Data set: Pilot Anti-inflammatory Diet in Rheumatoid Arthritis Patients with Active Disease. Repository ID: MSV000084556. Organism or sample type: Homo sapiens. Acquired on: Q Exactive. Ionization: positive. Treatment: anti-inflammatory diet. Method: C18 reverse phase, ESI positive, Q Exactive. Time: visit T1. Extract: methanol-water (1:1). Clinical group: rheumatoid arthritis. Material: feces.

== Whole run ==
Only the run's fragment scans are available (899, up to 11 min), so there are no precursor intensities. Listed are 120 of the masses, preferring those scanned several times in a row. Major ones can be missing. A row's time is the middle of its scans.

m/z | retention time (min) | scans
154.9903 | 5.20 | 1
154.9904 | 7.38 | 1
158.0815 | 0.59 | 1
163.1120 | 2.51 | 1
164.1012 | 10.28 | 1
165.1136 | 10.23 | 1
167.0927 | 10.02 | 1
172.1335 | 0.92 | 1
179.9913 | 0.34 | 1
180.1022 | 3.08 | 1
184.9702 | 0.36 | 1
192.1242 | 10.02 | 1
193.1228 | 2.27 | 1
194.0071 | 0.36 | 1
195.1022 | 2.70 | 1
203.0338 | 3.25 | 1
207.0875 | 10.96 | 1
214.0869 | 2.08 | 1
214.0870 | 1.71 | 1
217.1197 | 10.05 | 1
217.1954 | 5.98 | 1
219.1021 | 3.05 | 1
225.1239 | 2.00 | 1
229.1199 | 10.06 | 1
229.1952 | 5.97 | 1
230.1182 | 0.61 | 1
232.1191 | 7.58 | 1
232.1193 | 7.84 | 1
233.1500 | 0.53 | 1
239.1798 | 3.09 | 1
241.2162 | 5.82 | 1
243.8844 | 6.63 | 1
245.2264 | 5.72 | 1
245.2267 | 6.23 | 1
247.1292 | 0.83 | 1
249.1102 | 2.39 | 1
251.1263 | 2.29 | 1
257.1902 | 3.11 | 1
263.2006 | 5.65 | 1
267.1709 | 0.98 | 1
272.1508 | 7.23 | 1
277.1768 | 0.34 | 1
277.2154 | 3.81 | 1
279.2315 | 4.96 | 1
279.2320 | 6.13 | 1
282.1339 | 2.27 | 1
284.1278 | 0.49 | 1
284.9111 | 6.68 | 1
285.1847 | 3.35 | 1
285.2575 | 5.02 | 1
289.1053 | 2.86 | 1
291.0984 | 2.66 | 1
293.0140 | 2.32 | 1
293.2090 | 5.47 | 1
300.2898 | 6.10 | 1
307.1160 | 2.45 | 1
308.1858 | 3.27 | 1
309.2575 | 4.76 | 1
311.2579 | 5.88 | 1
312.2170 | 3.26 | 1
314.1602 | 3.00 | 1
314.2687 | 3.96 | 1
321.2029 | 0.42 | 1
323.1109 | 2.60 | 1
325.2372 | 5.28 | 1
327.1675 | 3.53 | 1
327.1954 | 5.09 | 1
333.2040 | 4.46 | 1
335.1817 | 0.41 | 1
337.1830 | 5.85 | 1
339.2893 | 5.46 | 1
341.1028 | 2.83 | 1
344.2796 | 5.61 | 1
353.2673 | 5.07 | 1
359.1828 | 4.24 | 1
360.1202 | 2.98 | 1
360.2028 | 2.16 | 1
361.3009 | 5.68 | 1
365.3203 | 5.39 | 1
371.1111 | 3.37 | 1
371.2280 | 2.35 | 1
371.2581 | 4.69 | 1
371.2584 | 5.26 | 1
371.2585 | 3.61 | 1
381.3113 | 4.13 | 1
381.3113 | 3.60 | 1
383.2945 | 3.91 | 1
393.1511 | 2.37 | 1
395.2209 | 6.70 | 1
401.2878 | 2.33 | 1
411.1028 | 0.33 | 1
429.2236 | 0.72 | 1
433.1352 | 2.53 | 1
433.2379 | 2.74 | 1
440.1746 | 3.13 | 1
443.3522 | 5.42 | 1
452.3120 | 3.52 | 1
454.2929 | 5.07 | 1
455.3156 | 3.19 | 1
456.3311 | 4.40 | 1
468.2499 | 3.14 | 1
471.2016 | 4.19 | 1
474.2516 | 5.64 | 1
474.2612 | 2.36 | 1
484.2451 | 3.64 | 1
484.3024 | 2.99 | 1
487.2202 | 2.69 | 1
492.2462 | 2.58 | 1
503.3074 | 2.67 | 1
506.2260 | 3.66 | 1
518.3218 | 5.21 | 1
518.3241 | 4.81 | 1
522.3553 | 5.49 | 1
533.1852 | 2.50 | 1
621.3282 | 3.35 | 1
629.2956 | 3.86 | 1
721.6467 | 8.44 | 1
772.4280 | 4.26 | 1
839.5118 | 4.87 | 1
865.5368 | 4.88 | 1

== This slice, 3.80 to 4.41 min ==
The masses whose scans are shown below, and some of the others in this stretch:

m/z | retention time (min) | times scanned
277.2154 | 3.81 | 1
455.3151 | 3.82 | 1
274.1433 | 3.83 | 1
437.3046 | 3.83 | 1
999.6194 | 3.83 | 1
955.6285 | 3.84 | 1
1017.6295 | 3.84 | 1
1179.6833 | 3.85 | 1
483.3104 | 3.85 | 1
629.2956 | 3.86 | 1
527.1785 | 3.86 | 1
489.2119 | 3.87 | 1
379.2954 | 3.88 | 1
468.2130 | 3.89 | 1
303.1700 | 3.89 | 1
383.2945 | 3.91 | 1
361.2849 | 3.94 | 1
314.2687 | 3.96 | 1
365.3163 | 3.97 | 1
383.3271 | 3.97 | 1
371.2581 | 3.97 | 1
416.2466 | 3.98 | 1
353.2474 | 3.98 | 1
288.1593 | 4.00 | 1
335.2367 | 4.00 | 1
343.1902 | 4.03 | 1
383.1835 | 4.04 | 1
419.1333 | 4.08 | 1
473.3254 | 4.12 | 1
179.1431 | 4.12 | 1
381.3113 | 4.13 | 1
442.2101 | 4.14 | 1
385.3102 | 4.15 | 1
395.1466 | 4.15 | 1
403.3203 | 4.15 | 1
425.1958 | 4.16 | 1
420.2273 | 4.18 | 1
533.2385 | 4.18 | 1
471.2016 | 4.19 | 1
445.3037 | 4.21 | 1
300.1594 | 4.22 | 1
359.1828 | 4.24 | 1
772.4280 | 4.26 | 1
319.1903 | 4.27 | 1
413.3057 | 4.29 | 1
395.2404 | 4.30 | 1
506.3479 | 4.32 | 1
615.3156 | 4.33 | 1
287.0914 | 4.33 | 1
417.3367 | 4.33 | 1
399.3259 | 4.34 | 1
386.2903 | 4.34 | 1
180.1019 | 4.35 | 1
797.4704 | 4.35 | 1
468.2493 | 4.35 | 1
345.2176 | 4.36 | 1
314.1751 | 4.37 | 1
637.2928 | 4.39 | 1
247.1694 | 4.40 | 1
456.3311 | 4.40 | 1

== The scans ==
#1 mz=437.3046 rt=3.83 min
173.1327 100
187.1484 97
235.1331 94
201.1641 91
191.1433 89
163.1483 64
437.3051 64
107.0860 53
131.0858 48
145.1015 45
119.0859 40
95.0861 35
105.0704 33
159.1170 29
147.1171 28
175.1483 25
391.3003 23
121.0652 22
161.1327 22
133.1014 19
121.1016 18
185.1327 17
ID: The ion is C29H41O3+. Confidence 1.00.
Fragment ions: 95.0861 C7H11+; 105.0704 C8H9+; 107.0860 C8H11+; 119.0859 C9H11+; 121.0652 C8H9O+; 121.1016 C9H13+; 131.0858 C10H11+; 133.1014 C10H13+; 145.1015 C11H13+; 147.1171 C11H15+; 159.1170 C12H15+; 161.1327 C12H17+; 163.1483 C12H19+; 173.1327 C13H17+; 175.1483 C13H19+; 185.1327 C14H17+; 187.1484 C14H19+; 191.1433 C13H19O+; 201.1641 C15H21+; 235.1331 C14H19O3+; 391.3003 C28H39O+ loss of CH2O2; 437.3051 precursor

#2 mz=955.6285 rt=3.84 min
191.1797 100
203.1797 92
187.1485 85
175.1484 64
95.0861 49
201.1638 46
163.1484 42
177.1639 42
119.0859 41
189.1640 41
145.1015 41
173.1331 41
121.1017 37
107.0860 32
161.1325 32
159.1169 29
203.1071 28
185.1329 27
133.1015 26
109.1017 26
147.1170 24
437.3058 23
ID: Fragments with one fitting formula: 173.1331 C13H17+, 163.1484 C12H19+, 161.1325 C12H17+, 159.1169 C12H15+, 147.1170 C11H15+, 145.1015 C11H13+, 133.1015 C10H13+, 121.1017 C9H13+, 119.0859 C9H11+, 109.1017 C8H13+, 107.0860 C8H11+, 95.0861 C7H11+.

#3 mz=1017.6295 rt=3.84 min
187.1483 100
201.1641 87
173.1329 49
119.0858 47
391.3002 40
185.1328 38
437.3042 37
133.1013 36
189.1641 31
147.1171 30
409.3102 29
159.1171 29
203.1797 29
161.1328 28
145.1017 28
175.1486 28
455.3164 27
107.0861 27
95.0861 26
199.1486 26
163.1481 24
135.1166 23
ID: Fragments with one fitting formula: 173.1329 C13H17+, 163.1481 C12H19+, 161.1328 C12H17+, 159.1171 C12H15+, 147.1171 C11H15+, 145.1017 C11H13+, 133.1013 C10H13+, 119.0858 C9H11+, 107.0861 C8H11+, 95.0861 C7H11+.

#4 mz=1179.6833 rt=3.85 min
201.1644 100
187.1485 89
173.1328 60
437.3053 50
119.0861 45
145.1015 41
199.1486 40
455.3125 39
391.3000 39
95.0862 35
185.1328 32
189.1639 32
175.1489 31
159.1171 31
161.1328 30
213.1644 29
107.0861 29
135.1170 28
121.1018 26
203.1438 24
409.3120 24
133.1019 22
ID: Fragments with one fitting formula: 173.1328 C13H17+, 161.1328 C12H17+, 159.1171 C12H15+, 145.1015 C11H13+, 135.1170 C10H15+, 133.1019 C10H13+, 121.1018 C9H13+, 119.0861 C9H11+, 107.0861 C8H11+, 95.0862 C7H11+.

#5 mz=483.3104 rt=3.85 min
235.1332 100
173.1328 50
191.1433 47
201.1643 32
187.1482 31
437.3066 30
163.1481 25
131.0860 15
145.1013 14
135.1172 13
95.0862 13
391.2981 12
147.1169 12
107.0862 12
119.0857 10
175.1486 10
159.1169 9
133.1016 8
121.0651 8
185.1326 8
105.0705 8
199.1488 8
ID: The ion is C30H43O5+. Confidence 0.99. Likely class: Prenol lipids.
Fragment ions: 95.0862 C7H11+; 105.0705 C8H9+; 107.0862 C8H11+; 119.0857 C9H11+; 121.0651 C8H9O+; 131.0860 C10H11+; 133.1016 C10H13+; 135.1172 C10H15+; 145.1013 C11H13+; 147.1169 C11H15+; 159.1169 C12H15+; 163.1481 C12H19+; 173.1328 C13H17+; 175.1486 C13H19+; 185.1326 C14H17+; 187.1482 C14H19+; 191.1433 C13H19O+; 199.1488 C15H19+; 201.1643 C15H21+; 235.1332 C14H19O3+; 437.3066 C29H41O3+ loss of CH2O2

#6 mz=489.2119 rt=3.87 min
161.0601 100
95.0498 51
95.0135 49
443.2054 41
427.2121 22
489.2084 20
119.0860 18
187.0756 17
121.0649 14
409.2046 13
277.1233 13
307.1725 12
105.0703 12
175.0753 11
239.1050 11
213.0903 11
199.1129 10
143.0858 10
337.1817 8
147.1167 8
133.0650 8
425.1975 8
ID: The ion is C26H33O9+. Confidence 1.00.
Fragment ions: 95.0135 C5H3O2+; 95.0498 C6H7O+; 105.0703 C8H9+; 119.0860 C9H11+; 121.0649 C8H9O+; 133.0650 C9H9O+; 143.0858 C11H11+; 147.1167 C11H15+; 161.0601 C10H9O2+; 175.0753 C11H11O2+; 187.0756 C12H11O2+; 199.1129 C14H15O+; 277.1233 C19H17O2+; 337.1817 C22H25O3+ loss of C4H8O6; 425.1975 C25H29O6+ loss of CH2O2 + H2O; 427.2121 C25H31O6+ loss of CH2O3; 489.2084 precursor

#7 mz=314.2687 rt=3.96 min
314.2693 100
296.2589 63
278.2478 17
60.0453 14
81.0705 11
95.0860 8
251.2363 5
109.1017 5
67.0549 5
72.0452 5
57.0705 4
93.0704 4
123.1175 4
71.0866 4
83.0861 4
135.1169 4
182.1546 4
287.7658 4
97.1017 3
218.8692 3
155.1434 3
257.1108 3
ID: C18H36NO3+; most likely C18H35NO3 as [M+H]+. No structure assigned. Confidence 0.82.
Ranked candidates for C18H35NO3 [M+H]+: Prosopinine, CCC(=O)CCCCCCCCCC1CCC(O)C(CO)N1, p=10%; CC1NC(CCCCCCCCCCCC(=O)O)CCC1O, p=6%; none of these, p=84%
Fragment ions: 57.0705 C4H9+; 60.0453 C2H6NO+; 67.0549 C5H7+; 71.0866 C5H11+; 72.0452 C3H6NO+; 81.0705 C6H9+; 83.0861 C6H11+; 93.0704 C7H9+; 95.0860 C7H11+; 97.1017 C7H13+; 109.1017 C8H13+; 123.1175 C9H15+ loss of C9H21NO3; 135.1169 C10H15+; 155.1434 C10H19O+ loss of C8H17NO2; 182.1546 C11H20NO+ loss of C7H16O2; 278.2478 C18H32NO+ loss of 2 H2O; 296.2589 C18H34NO2+ loss of H2O; 314.2693 precursor

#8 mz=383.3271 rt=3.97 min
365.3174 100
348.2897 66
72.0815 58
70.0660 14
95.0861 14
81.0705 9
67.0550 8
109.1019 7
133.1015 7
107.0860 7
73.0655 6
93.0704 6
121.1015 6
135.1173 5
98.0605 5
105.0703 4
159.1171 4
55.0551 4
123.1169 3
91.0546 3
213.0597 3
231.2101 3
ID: C22H43N2O3+; most likely C22H42N2O3 as [M+H]+. No structure assigned. Confidence 0.98.
Fragment ions: 67.0550 C5H7+; 70.0660 C4H8N+; 72.0815 C4H10N+; 73.0655 C4H9O+; 81.0705 C6H9+; 93.0704 C7H9+; 95.0861 C7H11+; 98.0605 C5H8NO+; 105.0703 C8H9+; 107.0860 C8H11+; 109.1019 C8H13+; 121.1015 C9H13+; 133.1015 C10H13+; 135.1173 C10H15+; 159.1171 C12H15+; 348.2897 C22H38NO2+ loss of H2O + NH3; 365.3174 C22H41N2O2+ loss of H2O

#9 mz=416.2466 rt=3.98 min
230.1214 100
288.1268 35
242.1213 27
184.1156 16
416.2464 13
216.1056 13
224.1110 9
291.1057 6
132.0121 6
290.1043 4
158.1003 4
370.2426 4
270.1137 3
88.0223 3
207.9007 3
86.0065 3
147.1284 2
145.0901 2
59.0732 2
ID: Best formula C21H37NO5S as [M+H]+; not identified further.
Fragment ions: 132.0121 C4H6NO2S+; 184.1156 C10H18NS+; 216.1056 C10H18NO2S+; 224.1110 C12H18NOS+ loss of C9H20O4; 230.1214 C11H20NO2S+ loss of C10H18O3; 242.1213 C12H20NO2S+ loss of C9H18O3; 288.1268 C13H22NO4S+ loss of C8H16O; 416.2464 precursor

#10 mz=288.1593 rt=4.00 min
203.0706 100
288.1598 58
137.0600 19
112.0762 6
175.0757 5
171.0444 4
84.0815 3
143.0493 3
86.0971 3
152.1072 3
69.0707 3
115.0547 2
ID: The ion is C17H22NO3+. Confidence 1.00. Likely class: Phenols.
Fragment ions: 112.0762 C6H10NO+ loss of C11H12O2; 137.0600 C8H9O2+ loss of C9H13NO; 175.0757 C11H11O2+ loss of C6H11NO; 203.0706 C12H11O3+ loss of C5H11N; 288.1598 precursor

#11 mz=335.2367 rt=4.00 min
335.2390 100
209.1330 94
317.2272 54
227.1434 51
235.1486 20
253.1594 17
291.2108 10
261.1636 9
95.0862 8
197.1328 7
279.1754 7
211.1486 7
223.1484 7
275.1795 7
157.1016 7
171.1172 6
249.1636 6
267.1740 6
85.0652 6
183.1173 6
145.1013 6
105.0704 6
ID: Best ion formula, uncertain: C24H31O+. Possibly formed in the source. Confidence 0.85.
Fragment ions: 85.0652 C5H9O+; 95.0862 C7H11+; 105.0704 C8H9+; 145.1013 C11H13+ loss of C13H18O; 157.1016 C12H13+ loss of C12H18O; 171.1172 C13H15+ loss of C11H16O; 183.1173 C14H15+ loss of C10H16O; 197.1328 C15H17+ loss of C9H14O; 209.1330 C16H17+ loss of C8H14O; 211.1486 C16H19+ loss of C8H12O; 223.1484 C17H19+ loss of C7H12O; 227.1434 C16H19O+ loss of C8H12; 235.1486 C18H19+ loss of C6H12O; 253.1594 C18H21O+ loss of C6H10; 275.1795 C21H23+ loss of C3H8O; 279.1754 C20H23O+ loss of C4H8; 291.2108 C22H27+ loss of C2H4O; 317.2272 C24H29+ loss of H2O; 335.2390 precursor

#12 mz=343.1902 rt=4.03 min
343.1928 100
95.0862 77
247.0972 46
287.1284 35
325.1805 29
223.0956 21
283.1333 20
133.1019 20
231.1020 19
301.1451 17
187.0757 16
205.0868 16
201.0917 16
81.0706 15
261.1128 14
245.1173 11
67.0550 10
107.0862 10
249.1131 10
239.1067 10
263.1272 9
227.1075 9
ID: The ion is C21H27O4+. Confidence 0.97.
Fragment ions: 67.0550 C5H7+; 81.0706 C6H9+; 95.0862 C7H11+; 107.0862 C8H11+; 133.1019 C10H13+; 187.0757 C12H11O2+ loss of C9H16O2; 201.0917 C13H13O2+ loss of C8H14O2; 205.0868 C12H13O3+ loss of C9H14O; 227.1075 C15H15O2+ loss of C6H12O2; 231.1020 C14H15O3+ loss of C7H12O; 239.1067 C16H15O2+ loss of C5H12O2; 245.1173 C15H17O3+ loss of C6H10O; 247.0972 C14H15O4+ loss of C7H12; 249.1131 C14H17O4+ loss of C7H10; 261.1128 C15H17O4+ loss of C6H10; 283.1333 C18H19O3+ loss of C3H8O; 287.1284 C17H19O4+ loss of C4H8; 301.1451 C18H21O4+ loss of C3H6; 325.1805 C21H25O3+ loss of H2O; 343.1928 precursor

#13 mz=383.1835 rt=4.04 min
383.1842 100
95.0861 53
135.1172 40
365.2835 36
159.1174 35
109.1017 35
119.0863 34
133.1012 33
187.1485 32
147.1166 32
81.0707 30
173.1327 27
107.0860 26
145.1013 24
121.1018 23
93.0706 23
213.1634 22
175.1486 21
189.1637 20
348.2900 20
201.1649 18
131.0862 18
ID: Best ion formula, uncertain: C21H28NaO5+. Confidence 0.80.
Fragment ions: 81.0707 C6H9+; 93.0706 C7H9+; 95.0861 C7H11+; 107.0860 C8H11+; 109.1017 C8H13+; 119.0863 C9H11+; 121.1018 C9H13+; 131.0862 C10H11+; 133.1012 C10H13+; 135.1172 C10H15+; 145.1013 C11H13+; 147.1166 C11H15+; 159.1174 C12H15+; 173.1327 C13H17+; 175.1486 C13H19+; 187.1485 C14H19+ loss of C7H9NaO5; 189.1637 C14H21+ loss of C7H7NaO5; 201.1649 C15H21+ loss of C6H7NaO5; 383.1842 precursor

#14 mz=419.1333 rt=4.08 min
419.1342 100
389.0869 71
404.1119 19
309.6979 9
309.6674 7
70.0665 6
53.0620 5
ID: [M+H]+ of C21H22O9; a weak lead is Gardenin A, COc1cc(-c2cc(=O)c3c(O)c(OC)c(OC)c(OC)c3o2)cc(OC)c1OC or something close to it. Confidence 0.66.
Ranked candidates for C21H22O9 [M+H]+: Gardenin A, COc1cc(-c2cc(=O)c3c(O)c(OC)c(OC)c(OC)c3o2)cc(OC)c1OC, p=29%; 7-Hydroxy-3,3',4',5,6,8-hexamethoxyflavone, COc1ccc(-c2oc3c(OC)c(O)c(OC)c(OC)c3c(=O)c2OC)cc1OC, p=4%; none of these, p=67%
Fragment ions: 389.0869 C19H17O9+ loss of C2H6; 404.1119 C20H20O9+•; 419.1342 precursor

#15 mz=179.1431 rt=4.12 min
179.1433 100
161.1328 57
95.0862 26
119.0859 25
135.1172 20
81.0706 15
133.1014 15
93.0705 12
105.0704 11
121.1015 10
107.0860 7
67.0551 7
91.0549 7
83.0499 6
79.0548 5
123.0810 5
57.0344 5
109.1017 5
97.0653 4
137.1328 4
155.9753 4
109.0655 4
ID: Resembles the [M+H-2H2O]+ spectrum of 10-Hydroxydecanoic acid (O=C(O)CCCCCCCCCO, m/z 153.1274); the precursor differs by +C2H2. Ion formula C12H19O+. Likely change: C2H2 more (two carbons and a double bond). The formula is firmer than the structure.
Fragment ions: 57.0344 C3H5O+ loss of C9H14; 67.0551 C5H7+ loss of C7H12O; 79.0548 C6H7+ loss of C6H12O; 81.0706 C6H9+ loss of C6H10O; 83.0499 C5H7O+ loss of C7H12; 91.0549 C7H7+ loss of C5H12O; 93.0705 C7H9+ loss of C5H10O; 95.0862 C7H11+ loss of C5H8O; 97.0653 C6H9O+ loss of C6H10; 105.0704 C8H9+ loss of C4H10O; 107.0860 C8H11+ loss of C4H8O; 109.0655 C7H9O+ loss of C5H10; 109.1017 C8H13+ loss of C4H6O; 119.0859 C9H11+ loss of C3H8O; 121.1015 C9H13+ loss of C3H6O; 123.0810 C8H11O+ loss of C4H8; 133.1014 C10H13+ loss of C2H6O; 135.1172 C10H15+ loss of C2H4O; 137.1328 C10H17+ loss of C2H2O; 161.1328 C12H17+ loss of H2O; 179.1433 precursor

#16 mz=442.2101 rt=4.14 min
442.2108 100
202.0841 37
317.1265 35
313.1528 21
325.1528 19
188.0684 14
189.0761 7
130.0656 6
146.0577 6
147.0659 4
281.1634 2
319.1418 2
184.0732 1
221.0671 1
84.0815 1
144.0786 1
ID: C25H29N3NaO3+; most likely C25H29N3O3 as [M+Na]+. No structure assigned. Confidence 0.78.
Fragment ions: 130.0656 C9H8N+; 146.0577 C7H9NNaO+; 188.0684 C9H11NNaO2+; 189.0761 C9H12NNaO2+•; 202.0841 C10H13NNaO2+; 281.1634 C16H22N2NaO+ loss of C9H7NO2; 313.1528 C16H22N2NaO3+ loss of C9H7N; 317.1265 C18H18N2NaO2+ loss of C7H11NO; 319.1418 C18H20N2NaO2+ loss of C7H9NO; 325.1528 C17H22N2NaO3+ loss of C8H7N; 442.2108 precursor

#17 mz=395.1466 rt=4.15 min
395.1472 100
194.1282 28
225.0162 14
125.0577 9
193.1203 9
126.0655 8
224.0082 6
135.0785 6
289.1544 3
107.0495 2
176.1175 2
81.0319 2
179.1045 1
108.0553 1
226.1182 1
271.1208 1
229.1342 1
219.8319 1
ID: The ion is C21H24NaO6+. Confidence 1.00. Likely class: Coumarins and derivatives.
Fragment ions: 81.0319 C3H6NaO+; 107.0495 C7H7O+; 125.0577 C5H10NaO2+; 135.0785 C7H12NaO+; 179.1045 C9H16NaO2+; 193.1203 C10H18NaO2+; 225.0162 C11H6NaO4+ loss of C10H18O2; 395.1472 precursor

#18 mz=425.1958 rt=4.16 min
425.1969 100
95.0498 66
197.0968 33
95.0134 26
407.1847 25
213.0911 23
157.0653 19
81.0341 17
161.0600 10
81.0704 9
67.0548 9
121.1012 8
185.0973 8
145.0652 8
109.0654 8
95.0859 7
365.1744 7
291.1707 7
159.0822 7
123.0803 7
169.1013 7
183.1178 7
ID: C25H29O6+; most likely C25H28O6 as [M+H]+. No structure assigned. Confidence 0.82.
Ranked candidates for C25H28O6 [M+H]+: CC1(C)OC(=O)C=CC2(C)C3CCC4(C)C(C(=O)OC4c4ccoc4)C3=CC(=O)CC12, p=30%; CC1(C)OC2(CC3=CCCC45CC34C(OC5c3ccoc3)O2)CC1C1(C)C=CC(=O)O1, p=19%; CC1(C)C(=O)C=CC2(C)C3CCC4(C)C(c5ccoc5)OC(=O)C5OC54C3C(=O)CC12, p=7%; CC1(C)C(=O)C2C=C3C4CC(=O)OC(c5ccoc5)C4(C)CCC3C(C)(C2=O)C1C=O, p=3%; none of these, p=41%
Fragment ions: 67.0548 C5H7+; 81.0341 C5H5O+; 81.0704 C6H9+; 95.0134 C5H3O2+; 95.0498 C6H7O+; 95.0859 C7H11+; 109.0654 C7H9O+; 121.1012 C9H13+; 123.0803 C8H11O+; 145.0652 C10H9O+; 157.0653 C11H9O+; 161.0600 C10H9O2+; 169.1013 C13H13+; 183.1178 C14H15+; 185.0973 C13H13O+; 197.0968 C14H13O+; 213.0911 C14H13O2+; 425.1969 precursor

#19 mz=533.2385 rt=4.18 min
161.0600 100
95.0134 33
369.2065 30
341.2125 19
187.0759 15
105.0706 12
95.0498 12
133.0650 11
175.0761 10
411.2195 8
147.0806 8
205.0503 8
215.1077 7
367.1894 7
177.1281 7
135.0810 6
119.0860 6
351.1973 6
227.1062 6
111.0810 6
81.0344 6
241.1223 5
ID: C28H37O10+; most likely C28H36O10 as [M+H]+. No structure assigned. Confidence 0.93.
Ranked candidates for C28H36O10 [M+H]+: Nomilinic acid, CC(=O)OC(CC(=O)O)C1(C)C(C(C)(C)O)CC(=O)C2(C)C1CCC1(C)C(c3ccoc3)OC(=O)C3OC312, p=31%; CC(=O)OC1CC2C(C)(C)OC(=O)CC(O)C2(C)C2C(O)CC3(C)C(c4ccoc4)OC(=O)C4OC43C12C, p=7%; CC(=O)OC(C)(C)C1C(=O)CC2(C)C(CCC3(C)C(c4ccoc4)OC(=O)C4OC432)C1(C)C(O)CC(=O)O, p=6%; none of these, p=56%
Fragment ions: 81.0344 C5H5O+; 95.0134 C5H3O2+; 95.0498 C6H7O+; 105.0706 C8H9+; 111.0810 C7H11O+; 119.0860 C9H11+; 133.0650 C9H9O+; 135.0810 C9H11O+; 147.0806 C10H11O+; 161.0600 C10H9O2+; 175.0761 C11H11O2+; 177.1281 C12H17O+; 187.0759 C12H11O2+; 205.0503 C11H9O4+; 215.1077 C14H15O2+; 241.1223 C16H17O2+; 341.2125 C22H29O3+ loss of C6H8O7; 351.1973 C23H27O3+ loss of C5H10O7; 369.2065 C23H29O4+ loss of C5H8O6; 411.2195 C25H31O5+ loss of C3H6O5

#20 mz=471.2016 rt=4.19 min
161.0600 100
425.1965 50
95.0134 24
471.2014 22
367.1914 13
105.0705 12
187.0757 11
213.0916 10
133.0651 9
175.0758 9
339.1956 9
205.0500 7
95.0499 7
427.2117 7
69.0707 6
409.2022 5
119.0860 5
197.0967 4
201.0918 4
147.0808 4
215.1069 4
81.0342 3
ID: Neutral formula C26H30O8 ([M+H]+); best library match Limonin, SMILES CC1(C)OC2CC(=O)OCC23C1CC(=O)C1(C)C3CCC2(C)C(c3ccoc3)OC(=O)C3OC321. Isomers are not excluded.
Fragment ions: 69.0707 C5H9+; 81.0342 C5H5O+; 95.0134 C5H3O2+; 95.0499 C6H7O+; 105.0705 C8H9+; 119.0860 C9H11+; 133.0651 C9H9O+; 147.0808 C10H11O+; 161.0600 C10H9O2+; 175.0758 C11H11O2+; 187.0757 C12H11O2+; 197.0967 C14H13O+; 201.0918 C13H13O2+; 205.0500 C11H9O4+; 213.0916 C14H13O2+; 215.1069 C14H15O2+; 339.1956 C22H27O3+ loss of C4H4O5; 367.1914 C23H27O4+ loss of C3H4O4; 409.2022 C25H29O5+ loss of CH2O3; 425.1965 C25H29O6+ loss of CH2O2; 427.2117 C25H31O6+ loss of CO2; 471.2014 precursor

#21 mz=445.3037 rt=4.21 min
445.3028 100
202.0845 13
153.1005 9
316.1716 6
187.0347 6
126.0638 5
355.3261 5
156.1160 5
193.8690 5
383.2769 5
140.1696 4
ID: The ion is C24H42N2NaO4+. Another ion of the same compound would help confirm this.

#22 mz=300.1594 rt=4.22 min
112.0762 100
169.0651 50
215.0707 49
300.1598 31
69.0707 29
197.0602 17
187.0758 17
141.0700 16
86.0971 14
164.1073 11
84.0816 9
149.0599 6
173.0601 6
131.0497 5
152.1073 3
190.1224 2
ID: Tentatively O=C(C=CC=CC=Cc1ccc(O)c(O)c1)N1CCCCC1 (C18H21NO3, [M+H]+). Confidence 0.55.
Ranked candidates for C18H21NO3 [M+H]+: O=C(C=CC=CC=Cc1ccc(O)c(O)c1)N1CCCCC1, p=55%; none of these, p=45%
Fragment ions: 69.0707 C5H9+; 84.0816 C5H10N+; 86.0971 C5H12N+; 112.0762 C6H10NO+ loss of C12H12O2; 131.0497 C9H7O+ loss of C9H15NO2; 141.0700 C11H9+ loss of C7H13NO3; 149.0599 C9H9O2+ loss of C9H13NO; 164.1073 C10H14NO+ loss of C8H8O2; 169.0651 C12H9O+ loss of C6H13NO2; 173.0601 C11H9O2+ loss of C7H13NO; 187.0758 C12H11O2+ loss of C6H11NO; 197.0602 C13H9O2+ loss of C5H13NO; 215.0707 C13H11O3+ loss of C5H11N; 300.1598 precursor

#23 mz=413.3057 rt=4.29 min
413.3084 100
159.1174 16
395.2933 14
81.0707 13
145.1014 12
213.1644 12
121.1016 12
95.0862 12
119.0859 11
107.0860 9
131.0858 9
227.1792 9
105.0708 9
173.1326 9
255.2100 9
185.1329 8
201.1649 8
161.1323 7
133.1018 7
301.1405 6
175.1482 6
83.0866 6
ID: The ion is C27H41O3+. Confidence 1.00.
Ranked candidates: Calcipotriol, C=C1C(=CC=C2CCCC3(C)C2CCC3C(C)C=CC(O)C2CC2)CC(O)CC1O as [M+H]+, p=28%; CC(CC(=O)OCC=CCO)C1CCC2C3C(O)CC4CC(O)CCC4(C)C3CCC12C as [M+H-2H2O]+, p=12%; CC(CC(=O)OCC=CCO)C1CCC2C3CCC4CC(O)CCC4(C)C3CC(O)C12C as [M+H-2H2O]+, p=6%; CC(C=CCC(C)C1CCC2C3C(O)CC4CC(O)CCC4(C)C3CC(O)C12C)C(=O)O as [M+H-2H2O]+, p=5%; none of these, p=49%
Fragment ions: 81.0707 C6H9+; 83.0866 C6H11+; 95.0862 C7H11+; 105.0708 C8H9+; 107.0860 C8H11+; 119.0859 C9H11+; 121.1016 C9H13+; 131.0858 C10H11+; 133.1018 C10H13+; 145.1014 C11H13+; 159.1174 C12H15+; 161.1323 C12H17+; 173.1326 C13H17+; 175.1482 C13H19+; 185.1329 C14H17+; 201.1649 C15H21+; 213.1644 C16H21+; 413.3084 precursor

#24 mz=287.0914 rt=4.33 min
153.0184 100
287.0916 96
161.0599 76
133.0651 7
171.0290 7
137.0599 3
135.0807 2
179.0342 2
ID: isosakuranetin, C16H14O5, [M+H]+, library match (level 2). SMILES COc1ccc(C2CC(=O)c3c(O)cc(O)cc3O2)cc1.
Fragment ions: 133.0651 C9H9O+ loss of C7H6O4; 135.0807 C9H11O+ loss of C7H4O4; 137.0599 C8H9O2+ loss of C8H6O3; 153.0184 C7H5O4+ loss of C9H10O; 161.0599 C10H9O2+ loss of C6H6O3; 171.0290 C7H7O5+ loss of C9H8; 179.0342 C9H7O4+ loss of C7H8O; 287.0916 precursor

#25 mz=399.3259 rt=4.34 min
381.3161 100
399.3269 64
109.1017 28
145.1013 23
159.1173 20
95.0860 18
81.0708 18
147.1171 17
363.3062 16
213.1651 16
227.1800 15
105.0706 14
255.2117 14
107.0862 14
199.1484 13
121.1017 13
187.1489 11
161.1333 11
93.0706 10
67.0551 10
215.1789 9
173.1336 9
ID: The ion is C27H43O2+. Confidence 1.00.
Fragment ions: 67.0551 C5H7+; 81.0708 C6H9+; 93.0706 C7H9+; 95.0860 C7H11+; 105.0706 C8H9+; 107.0862 C8H11+; 109.1017 C8H13+; 121.1017 C9H13+; 145.1013 C11H13+; 147.1171 C11H15+; 159.1173 C12H15+; 161.1333 C12H17+; 173.1336 C13H17+; 187.1489 C14H19+; 199.1484 C15H19+; 213.1651 C16H21+ loss of C11H22O2; 227.1800 C17H23+ loss of C10H20O2; 255.2117 C19H27+ loss of C8H16O2; 363.3062 C27H39+ loss of 2 H2O; 381.3161 C27H41O+ loss of H2O; 399.3269 precursor

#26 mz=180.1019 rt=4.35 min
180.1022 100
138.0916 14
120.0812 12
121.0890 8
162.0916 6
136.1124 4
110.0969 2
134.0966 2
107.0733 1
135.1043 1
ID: The ion is C10H14NO2+. Confidence 0.99.
Fragment ions: 110.0969 C7H12N+ loss of C3H2O2; 120.0812 C8H10N+ loss of C2H4O2; 121.0890 C8H11N+•; 134.0966 C9H12N+ loss of CH2O2; 136.1124 C9H14N+ loss of CO2; 138.0916 C8H12NO+ loss of C2H2O; 162.0916 C10H12NO+ loss of H2O; 180.1022 precursor

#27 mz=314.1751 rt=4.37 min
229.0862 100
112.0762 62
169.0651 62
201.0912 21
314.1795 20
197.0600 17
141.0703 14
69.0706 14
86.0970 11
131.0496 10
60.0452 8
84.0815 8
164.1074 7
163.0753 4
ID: The ion is C19H24NO3+. Confidence 1.00. Likely class: Phenols.
Fragment ions: 60.0452 C2H6NO+; 69.0706 C5H9+; 84.0815 C5H10N+; 86.0970 C5H12N+; 112.0762 C6H10NO+; 131.0496 C9H7O+ loss of C10H17NO2; 141.0703 C11H9+ loss of C8H15NO3; 163.0753 C10H11O2+ loss of C9H13NO; 164.1074 C10H14NO+ loss of C9H10O2; 169.0651 C12H9O+ loss of C7H15NO2; 197.0600 C13H9O2+ loss of C6H15NO; 201.0912 C13H13O2+ loss of C6H11NO; 229.0862 C14H13O3+ loss of C5H11N; 314.1795 precursor

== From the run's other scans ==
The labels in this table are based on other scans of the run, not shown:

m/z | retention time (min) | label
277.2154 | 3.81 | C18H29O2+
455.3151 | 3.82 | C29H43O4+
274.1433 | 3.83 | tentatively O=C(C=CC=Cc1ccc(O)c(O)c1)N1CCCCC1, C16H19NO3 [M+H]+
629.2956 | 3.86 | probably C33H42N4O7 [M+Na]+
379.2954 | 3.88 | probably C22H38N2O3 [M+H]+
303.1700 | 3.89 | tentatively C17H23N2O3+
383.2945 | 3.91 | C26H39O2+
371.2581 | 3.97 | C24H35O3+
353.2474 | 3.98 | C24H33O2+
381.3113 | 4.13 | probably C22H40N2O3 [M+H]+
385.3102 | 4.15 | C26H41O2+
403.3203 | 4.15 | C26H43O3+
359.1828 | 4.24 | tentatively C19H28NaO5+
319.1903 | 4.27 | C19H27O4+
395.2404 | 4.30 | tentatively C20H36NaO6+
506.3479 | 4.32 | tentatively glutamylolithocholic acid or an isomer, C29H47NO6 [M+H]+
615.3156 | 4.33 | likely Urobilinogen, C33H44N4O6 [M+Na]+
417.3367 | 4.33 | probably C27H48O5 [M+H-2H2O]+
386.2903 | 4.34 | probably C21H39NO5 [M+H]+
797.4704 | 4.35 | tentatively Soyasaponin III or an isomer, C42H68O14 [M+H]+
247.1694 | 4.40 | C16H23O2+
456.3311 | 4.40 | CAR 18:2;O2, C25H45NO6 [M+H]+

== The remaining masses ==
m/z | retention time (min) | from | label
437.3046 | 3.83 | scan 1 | C29H41O3+
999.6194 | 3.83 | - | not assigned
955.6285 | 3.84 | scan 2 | not assigned
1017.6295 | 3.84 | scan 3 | not assigned
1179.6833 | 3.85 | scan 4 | not assigned
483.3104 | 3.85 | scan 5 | C30H43O5+
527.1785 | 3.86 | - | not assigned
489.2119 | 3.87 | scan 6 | C26H33O9+
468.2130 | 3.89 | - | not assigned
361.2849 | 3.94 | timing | probably [M+H-H2O]+ of the molecule that gives 379.2954 (C22H38N2O3)
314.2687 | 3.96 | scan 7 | probably C18H35NO3 [M+H]+
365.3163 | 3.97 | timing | probably [M+H-H2O]+ of the molecule that gives 383.3271 (C22H42N2O3)
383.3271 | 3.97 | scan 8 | probably C22H42N2O3 [M+H]+
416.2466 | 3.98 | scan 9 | probably C21H37NO5S [M+H]+
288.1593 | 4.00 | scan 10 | C17H22NO3+
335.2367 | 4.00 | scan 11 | tentatively C24H31O+
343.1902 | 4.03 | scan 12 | C21H27O4+
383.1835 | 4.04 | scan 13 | tentatively C21H28NaO5+
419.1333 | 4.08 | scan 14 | tentatively Gardenin A or an isomer, C21H22O9 [M+H]+
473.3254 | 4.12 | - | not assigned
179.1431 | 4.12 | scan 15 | C12H19O+
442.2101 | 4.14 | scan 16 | probably C25H29N3O3 [M+Na]+
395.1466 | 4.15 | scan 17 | C21H24NaO6+
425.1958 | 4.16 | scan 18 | probably C25H28O6 [M+H]+
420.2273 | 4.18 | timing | probably [M+H]+ of the molecule that gives 442.2101 (C25H29N3O3)
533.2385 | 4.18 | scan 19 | probably C28H36O10 [M+H]+
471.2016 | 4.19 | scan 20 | putatively Limonin, C26H30O8 [M+H]+
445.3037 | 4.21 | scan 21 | probably C24H42N2NaO4+
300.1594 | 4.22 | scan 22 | tentatively O=C(C=CC=CC=Cc1ccc(O)c(O)c1)N1CCCCC1, C18H21NO3 [M+H]+
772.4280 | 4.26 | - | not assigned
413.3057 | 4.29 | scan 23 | C27H41O3+
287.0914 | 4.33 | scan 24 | putatively isosakuranetin, C16H14O5 [M+H]+
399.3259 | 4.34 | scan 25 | C27H43O2+
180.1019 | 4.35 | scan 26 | C10H14NO2+
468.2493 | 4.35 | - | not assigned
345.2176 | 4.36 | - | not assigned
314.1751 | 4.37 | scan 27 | C19H24NO3+
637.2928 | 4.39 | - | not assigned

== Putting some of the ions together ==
- At 3.88 min, 2 masses probably come from one molecule, C22H38N2O3: 379.2954 [M+H]+ and 361.2849 [M+H-H2O]+.
- At 3.97 min, 2 masses probably come from one molecule, C22H42N2O3: 383.3271 [M+H]+ and 365.3163 [M+H-H2O]+.
- At 4.14 min, 2 masses probably come from one molecule, C25H29N3O3: 442.2101 [M+Na]+ and 420.2273 [M+H]+.